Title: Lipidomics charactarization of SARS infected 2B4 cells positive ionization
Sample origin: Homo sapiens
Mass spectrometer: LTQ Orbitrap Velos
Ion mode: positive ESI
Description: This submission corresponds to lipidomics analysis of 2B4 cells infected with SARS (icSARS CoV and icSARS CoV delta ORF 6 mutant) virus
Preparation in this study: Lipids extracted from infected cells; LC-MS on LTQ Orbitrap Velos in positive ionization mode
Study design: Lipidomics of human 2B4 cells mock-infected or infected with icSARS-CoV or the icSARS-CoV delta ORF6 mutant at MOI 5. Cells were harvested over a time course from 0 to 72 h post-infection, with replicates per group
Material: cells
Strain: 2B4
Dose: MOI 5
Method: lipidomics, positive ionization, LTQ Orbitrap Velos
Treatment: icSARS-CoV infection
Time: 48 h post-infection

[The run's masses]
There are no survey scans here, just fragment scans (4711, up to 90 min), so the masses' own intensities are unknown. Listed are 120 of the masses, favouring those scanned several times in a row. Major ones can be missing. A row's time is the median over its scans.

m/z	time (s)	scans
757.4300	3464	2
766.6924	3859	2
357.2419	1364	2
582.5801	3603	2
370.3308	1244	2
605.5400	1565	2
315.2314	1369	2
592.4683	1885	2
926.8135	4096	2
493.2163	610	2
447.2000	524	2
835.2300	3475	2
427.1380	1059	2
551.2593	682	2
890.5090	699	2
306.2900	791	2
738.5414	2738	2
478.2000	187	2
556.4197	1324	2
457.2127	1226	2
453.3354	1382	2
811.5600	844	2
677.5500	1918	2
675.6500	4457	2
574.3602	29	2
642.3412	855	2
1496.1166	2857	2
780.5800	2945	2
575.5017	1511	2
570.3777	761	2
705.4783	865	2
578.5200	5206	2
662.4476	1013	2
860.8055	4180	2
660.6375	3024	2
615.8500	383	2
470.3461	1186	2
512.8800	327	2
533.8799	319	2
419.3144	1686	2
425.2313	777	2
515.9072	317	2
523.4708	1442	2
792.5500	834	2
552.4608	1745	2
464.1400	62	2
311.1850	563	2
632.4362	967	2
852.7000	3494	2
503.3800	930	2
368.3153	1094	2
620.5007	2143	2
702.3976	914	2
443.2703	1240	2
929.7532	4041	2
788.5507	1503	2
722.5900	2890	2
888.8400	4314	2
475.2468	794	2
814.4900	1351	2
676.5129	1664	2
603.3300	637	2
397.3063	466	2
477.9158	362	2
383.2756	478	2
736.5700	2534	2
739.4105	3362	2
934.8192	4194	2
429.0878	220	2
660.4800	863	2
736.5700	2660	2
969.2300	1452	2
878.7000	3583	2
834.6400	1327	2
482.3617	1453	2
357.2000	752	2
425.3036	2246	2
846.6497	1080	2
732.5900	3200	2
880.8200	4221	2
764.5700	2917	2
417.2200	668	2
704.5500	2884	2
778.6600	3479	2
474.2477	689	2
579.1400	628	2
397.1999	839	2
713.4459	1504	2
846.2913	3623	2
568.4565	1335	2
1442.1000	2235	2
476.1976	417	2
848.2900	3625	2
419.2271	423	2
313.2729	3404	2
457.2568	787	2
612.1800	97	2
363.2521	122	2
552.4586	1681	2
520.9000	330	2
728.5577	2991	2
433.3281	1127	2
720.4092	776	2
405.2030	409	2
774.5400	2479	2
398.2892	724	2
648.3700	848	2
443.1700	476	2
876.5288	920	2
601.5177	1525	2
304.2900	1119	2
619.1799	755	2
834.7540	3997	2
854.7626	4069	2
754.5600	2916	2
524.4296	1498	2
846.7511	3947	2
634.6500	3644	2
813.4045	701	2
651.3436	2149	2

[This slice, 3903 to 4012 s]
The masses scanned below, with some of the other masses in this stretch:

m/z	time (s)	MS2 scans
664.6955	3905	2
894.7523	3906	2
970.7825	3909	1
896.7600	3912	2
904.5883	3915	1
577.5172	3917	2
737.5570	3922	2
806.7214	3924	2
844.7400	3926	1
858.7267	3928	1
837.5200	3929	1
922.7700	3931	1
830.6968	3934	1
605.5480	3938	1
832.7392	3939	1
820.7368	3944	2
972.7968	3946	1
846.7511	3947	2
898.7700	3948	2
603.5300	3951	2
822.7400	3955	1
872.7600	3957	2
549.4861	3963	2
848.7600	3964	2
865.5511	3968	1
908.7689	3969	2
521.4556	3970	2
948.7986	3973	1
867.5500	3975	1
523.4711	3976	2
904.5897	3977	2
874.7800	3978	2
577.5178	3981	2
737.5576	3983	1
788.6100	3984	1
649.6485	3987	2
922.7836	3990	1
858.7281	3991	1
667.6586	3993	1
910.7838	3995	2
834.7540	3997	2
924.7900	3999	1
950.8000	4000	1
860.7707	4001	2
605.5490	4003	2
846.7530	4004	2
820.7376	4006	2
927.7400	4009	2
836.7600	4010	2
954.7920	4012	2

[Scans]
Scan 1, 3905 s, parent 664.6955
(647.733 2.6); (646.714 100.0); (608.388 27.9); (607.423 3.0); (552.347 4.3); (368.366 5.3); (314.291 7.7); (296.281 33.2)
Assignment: Tentative composition C44H90NO2+. Much of the strong signal is not assigned to this ion.

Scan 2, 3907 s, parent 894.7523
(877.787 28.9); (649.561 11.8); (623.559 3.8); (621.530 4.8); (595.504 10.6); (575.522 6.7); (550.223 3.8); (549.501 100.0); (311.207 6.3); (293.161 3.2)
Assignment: Tentative composition C57H100NO6+.
Annotated peaks: 649.561 = C40H75NO5+•; 575.522 = C34H71O6+; 549.501 = C39H65O+

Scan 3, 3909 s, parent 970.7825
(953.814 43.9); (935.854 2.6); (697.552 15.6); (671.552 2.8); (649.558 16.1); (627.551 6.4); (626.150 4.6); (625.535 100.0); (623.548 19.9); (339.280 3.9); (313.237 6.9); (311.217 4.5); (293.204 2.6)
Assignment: Tentative composition C63H104NO6+.
Annotated peaks: 697.552 = C48H73O3+; 649.558 = C47H71N+•; 627.551 = C45H71O+; 625.535 = C45H69O+; 313.237 = C18H33O4+

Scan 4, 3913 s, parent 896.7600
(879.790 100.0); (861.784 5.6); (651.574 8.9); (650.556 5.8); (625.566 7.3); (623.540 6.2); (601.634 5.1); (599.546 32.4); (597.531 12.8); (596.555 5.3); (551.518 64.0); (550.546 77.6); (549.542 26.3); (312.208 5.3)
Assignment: Tentative composition C57H100NO6+. What was isolated is the M+2 isotope of that ion. Confidence 0.60.

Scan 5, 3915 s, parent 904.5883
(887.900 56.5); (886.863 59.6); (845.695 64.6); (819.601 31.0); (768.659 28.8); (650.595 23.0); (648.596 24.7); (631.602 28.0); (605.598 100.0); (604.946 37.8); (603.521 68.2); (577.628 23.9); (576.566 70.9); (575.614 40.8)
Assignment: Tentative composition C47H87NO13P+.

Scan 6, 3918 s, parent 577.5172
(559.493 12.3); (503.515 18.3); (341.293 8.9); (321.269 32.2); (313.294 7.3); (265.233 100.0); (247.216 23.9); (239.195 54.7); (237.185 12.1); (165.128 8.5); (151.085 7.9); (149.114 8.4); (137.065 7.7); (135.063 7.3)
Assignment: The ion is C37H69O4+. This scan alone may not settle the call. Much of the strong signal is not assigned to this ion.

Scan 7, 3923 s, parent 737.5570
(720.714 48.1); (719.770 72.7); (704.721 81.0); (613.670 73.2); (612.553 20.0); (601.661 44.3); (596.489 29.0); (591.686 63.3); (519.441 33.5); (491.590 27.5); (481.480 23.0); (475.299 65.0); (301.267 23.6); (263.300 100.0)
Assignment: Tentative composition C42H78N2O6P+. This scan alone may not settle the call. Much of the strong signal is not assigned to this ion.

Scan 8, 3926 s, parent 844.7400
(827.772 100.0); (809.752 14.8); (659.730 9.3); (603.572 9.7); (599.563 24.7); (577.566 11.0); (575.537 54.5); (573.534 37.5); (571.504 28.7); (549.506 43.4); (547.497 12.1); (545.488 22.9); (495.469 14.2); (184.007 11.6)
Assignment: Tentative composition C53H98NO6+. This scan alone may not settle the call.

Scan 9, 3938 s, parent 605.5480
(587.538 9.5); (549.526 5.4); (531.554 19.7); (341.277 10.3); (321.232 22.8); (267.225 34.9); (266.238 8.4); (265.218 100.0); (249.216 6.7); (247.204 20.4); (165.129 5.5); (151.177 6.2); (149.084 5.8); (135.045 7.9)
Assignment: Tentative composition C39H73O4+.

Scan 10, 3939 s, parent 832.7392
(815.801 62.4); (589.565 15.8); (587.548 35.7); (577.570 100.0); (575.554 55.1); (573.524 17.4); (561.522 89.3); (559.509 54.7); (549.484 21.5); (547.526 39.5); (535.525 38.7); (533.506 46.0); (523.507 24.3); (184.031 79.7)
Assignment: Tentative composition C52H98NO6+. This scan alone may not settle the call.

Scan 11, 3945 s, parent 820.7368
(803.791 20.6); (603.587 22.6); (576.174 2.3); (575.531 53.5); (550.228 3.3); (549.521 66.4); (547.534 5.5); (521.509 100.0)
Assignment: The ion is C51H98NO6+. This scan alone may not settle the call.

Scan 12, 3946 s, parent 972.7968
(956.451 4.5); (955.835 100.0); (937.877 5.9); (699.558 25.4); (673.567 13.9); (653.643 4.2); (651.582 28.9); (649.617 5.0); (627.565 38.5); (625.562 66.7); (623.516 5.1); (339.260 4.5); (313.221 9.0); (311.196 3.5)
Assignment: Tentative composition C63H106NO6+. This scan alone may not settle the call.

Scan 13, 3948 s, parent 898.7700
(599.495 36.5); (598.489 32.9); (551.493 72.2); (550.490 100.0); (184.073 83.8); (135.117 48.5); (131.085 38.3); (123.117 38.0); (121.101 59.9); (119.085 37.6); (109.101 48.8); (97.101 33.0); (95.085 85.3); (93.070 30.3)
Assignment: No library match. No formula scored well. Low-mass fragments fit 135.117 C10H15+, 131.085 C10H11+, 123.117 C9H15+, 121.101 C9H13+, 119.085 C9H11+, 109.101 C8H13+, 97.101 C7H13+, 95.085 C7H11+, 93.070 C7H9+.

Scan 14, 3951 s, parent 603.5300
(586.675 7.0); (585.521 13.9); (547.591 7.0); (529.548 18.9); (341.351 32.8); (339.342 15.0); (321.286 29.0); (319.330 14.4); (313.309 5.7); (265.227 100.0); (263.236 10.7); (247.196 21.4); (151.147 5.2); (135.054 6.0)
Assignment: The ion is C39H71O4+. This scan alone may not settle the call. Much of the strong signal is not assigned to this ion.

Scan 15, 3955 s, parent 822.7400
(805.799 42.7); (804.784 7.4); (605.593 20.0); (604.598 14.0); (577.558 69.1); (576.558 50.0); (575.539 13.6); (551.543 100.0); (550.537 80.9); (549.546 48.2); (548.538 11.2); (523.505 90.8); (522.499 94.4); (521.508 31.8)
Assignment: Tentative composition C51H98NO6+. What was isolated is the M+2 isotope of that ion.

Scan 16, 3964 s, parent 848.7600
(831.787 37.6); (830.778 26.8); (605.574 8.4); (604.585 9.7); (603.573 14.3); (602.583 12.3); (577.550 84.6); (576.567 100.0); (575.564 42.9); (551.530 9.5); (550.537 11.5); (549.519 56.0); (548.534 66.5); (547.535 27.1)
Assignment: Tentative composition C53H100NO6+. What was isolated is the M+2 isotope of that ion.

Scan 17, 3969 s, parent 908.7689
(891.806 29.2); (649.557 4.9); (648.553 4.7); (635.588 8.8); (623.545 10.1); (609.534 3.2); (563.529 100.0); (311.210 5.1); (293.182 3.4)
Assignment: The ion is C58H102NO6+. This scan alone may not settle the call.

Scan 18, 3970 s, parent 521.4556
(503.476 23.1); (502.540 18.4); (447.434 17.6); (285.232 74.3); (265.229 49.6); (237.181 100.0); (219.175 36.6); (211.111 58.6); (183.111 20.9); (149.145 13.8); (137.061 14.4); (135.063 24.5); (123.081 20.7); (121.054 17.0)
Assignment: The ion is C33H61O4+. This scan alone may not settle the call. Much of the strong signal is not assigned to this ion.

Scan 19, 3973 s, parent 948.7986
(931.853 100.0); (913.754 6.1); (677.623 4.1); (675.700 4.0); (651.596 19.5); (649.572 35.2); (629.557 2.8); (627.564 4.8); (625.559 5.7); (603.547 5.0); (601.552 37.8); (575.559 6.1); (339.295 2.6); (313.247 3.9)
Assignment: Tentative composition C61H106NO6+. Much of the strong signal is not assigned to this ion.

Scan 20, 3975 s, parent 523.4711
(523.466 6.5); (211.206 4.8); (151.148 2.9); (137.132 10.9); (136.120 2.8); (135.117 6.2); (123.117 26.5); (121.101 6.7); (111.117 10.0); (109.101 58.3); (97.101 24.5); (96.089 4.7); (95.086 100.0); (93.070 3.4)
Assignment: Tentative composition C33H63O4+.
Annotated peaks: 523.466 = C33H63O4+ (precursor); 211.206 = C14H27O+; 137.132 = C10H17+; 135.117 = C10H15+; 123.117 = C9H15+; 121.101 = C9H13+; 111.117 = C8H15+; 109.101 = C8H13+; 97.101 = C7H13+; 95.086 = C7H11+

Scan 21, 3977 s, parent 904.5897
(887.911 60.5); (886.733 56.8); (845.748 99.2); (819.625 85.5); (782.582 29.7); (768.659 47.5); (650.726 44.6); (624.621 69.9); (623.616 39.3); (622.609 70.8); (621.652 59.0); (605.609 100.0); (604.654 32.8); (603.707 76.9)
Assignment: Tentative composition C47H87NO13P+.

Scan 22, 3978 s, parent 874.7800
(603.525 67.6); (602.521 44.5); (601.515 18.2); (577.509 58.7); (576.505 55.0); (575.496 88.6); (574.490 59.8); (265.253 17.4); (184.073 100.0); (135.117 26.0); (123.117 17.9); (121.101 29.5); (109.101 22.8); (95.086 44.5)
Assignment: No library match. No formula scored well. Low-mass fragments fit 135.117 C10H15+, 123.117 C9H15+, 121.101 C9H13+, 109.101 C8H13+, 95.086 C7H11+.

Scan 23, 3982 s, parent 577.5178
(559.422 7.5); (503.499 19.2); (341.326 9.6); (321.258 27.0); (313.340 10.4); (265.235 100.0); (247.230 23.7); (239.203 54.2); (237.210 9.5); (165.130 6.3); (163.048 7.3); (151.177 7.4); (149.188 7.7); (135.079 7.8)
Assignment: Tentative composition C37H69O4+. This scan alone may not settle the call. Much of the strong signal is not assigned to this ion.

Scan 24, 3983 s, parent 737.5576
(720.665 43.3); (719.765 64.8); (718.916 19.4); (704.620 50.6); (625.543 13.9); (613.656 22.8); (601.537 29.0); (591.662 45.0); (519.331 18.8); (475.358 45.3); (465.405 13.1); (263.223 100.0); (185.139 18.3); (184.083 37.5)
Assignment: Tentative composition C42H78N2O6P+. This scan alone may not settle the call.

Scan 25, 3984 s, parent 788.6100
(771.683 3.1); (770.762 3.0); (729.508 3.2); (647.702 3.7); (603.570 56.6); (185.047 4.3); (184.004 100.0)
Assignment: Tentative composition C44H87NO8P+. This scan alone may not settle the call.

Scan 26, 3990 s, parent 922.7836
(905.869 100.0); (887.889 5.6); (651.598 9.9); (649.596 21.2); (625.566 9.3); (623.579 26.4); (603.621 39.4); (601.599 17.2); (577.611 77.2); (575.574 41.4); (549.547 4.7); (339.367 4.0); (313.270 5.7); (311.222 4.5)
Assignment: Tentative composition C59H104NO6+.

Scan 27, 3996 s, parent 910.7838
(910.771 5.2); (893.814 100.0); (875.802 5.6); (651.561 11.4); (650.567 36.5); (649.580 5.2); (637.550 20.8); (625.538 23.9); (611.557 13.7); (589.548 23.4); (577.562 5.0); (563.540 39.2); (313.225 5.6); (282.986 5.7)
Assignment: Tentative composition C58H104NO6+. This scan alone may not settle the call.

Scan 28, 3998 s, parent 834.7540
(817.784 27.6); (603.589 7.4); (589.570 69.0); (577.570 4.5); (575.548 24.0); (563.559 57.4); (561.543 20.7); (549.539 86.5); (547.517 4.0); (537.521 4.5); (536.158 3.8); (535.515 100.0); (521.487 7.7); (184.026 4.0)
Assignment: The ion is C52H100NO6+. This scan alone may not settle the call.

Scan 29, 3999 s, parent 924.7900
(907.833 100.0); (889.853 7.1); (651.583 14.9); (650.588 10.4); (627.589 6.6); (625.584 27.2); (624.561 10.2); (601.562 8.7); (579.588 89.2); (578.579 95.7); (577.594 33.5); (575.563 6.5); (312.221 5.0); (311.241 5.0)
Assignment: Tentative composition C59H104NO6+. What was isolated is the M+2 isotope of that ion. Confidence 0.89.

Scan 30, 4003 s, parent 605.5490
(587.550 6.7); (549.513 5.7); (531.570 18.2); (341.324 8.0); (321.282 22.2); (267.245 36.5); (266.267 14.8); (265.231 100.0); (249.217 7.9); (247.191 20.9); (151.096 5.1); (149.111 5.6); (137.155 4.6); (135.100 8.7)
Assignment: The ion is C39H73O4+. This scan alone may not settle the call.

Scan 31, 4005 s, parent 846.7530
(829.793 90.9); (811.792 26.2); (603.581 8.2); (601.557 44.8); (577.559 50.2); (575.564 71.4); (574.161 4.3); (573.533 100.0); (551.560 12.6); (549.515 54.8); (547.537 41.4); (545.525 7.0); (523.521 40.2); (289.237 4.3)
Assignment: Tentative composition C53H100NO6+. Confidence 0.81.
Annotated peaks: 601.557 = C40H73O3+; 523.521 = C38H67+; 289.237 = C16H33O4+

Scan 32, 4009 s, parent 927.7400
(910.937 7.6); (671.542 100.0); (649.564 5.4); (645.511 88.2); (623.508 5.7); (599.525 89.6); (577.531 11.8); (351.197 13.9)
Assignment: The ion is C59H100NaO6+. This scan alone may not settle the call.

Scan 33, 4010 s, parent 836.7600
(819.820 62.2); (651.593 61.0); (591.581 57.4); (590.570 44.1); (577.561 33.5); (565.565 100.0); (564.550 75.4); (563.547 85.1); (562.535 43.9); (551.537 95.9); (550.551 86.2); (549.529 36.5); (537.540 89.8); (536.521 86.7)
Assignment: Tentative composition C52H100NO6+. What was isolated is the M+2 isotope of that ion.

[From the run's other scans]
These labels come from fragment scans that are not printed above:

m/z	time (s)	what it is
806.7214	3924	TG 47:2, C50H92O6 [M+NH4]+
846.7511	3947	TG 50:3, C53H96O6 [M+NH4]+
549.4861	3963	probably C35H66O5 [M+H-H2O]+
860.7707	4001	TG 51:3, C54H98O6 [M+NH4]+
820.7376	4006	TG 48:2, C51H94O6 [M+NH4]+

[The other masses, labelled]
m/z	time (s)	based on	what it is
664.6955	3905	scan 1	tentatively C44H90NO2+ (the spectrum may be mixed)
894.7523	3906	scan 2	tentatively C57H100NO6+
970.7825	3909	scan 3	tentatively C63H104NO6+
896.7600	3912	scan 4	perhaps an isotope peak of C57H100NO6+
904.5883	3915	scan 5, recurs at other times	tentatively C47H87NO13P+ (perhaps background, or a peak's tail)
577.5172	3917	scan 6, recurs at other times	probably C37H69O4+ (the spectrum may be mixed) (perhaps background, or a peak's tail)
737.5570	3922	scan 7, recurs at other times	tentatively C42H78N2O6P+ (the spectrum may be mixed) (perhaps background, or a peak's tail)
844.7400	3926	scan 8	tentatively C53H98NO6+
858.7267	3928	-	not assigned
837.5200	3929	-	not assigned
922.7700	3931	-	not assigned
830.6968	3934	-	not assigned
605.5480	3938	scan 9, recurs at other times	tentatively C39H73O4+ (perhaps background, or a peak's tail)
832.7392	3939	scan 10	tentatively C52H98NO6+
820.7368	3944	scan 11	probably C51H98NO6+
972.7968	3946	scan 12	tentatively C63H106NO6+
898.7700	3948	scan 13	not assigned
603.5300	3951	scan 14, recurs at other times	probably C39H71O4+ (the spectrum may be mixed) (perhaps background, or a peak's tail)
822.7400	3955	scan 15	perhaps an isotope peak of C51H98NO6+
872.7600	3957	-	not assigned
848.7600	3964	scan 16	perhaps an isotope peak of C53H100NO6+
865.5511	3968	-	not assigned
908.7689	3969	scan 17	probably C58H102NO6+
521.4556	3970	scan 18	probably C33H61O4+ (the spectrum may be mixed)
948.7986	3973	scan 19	tentatively C61H106NO6+ (the spectrum may be mixed)
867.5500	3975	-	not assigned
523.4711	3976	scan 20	tentatively C33H63O4+
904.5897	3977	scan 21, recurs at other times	tentatively C47H87NO13P+ (perhaps background, or a peak's tail)
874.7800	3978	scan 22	not assigned
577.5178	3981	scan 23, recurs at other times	tentatively C37H69O4+ (the spectrum may be mixed) (perhaps background, or a peak's tail)
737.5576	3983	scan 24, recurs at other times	tentatively C42H78N2O6P+ (perhaps background, or a peak's tail)
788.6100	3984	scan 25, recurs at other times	tentatively C44H87NO8P+ (perhaps background, or a peak's tail)
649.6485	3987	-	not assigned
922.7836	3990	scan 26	tentatively C59H104NO6+
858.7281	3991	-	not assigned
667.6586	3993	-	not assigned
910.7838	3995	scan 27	tentatively C58H104NO6+
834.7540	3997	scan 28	probably C52H100NO6+
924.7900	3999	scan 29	perhaps an isotope peak of C59H104NO6+
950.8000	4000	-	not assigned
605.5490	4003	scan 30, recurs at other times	probably C39H73O4+ (perhaps background, or a peak's tail)
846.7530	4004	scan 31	tentatively C53H100NO6+
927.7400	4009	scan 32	probably C59H100NaO6+
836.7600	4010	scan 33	perhaps an isotope peak of C52H100NO6+
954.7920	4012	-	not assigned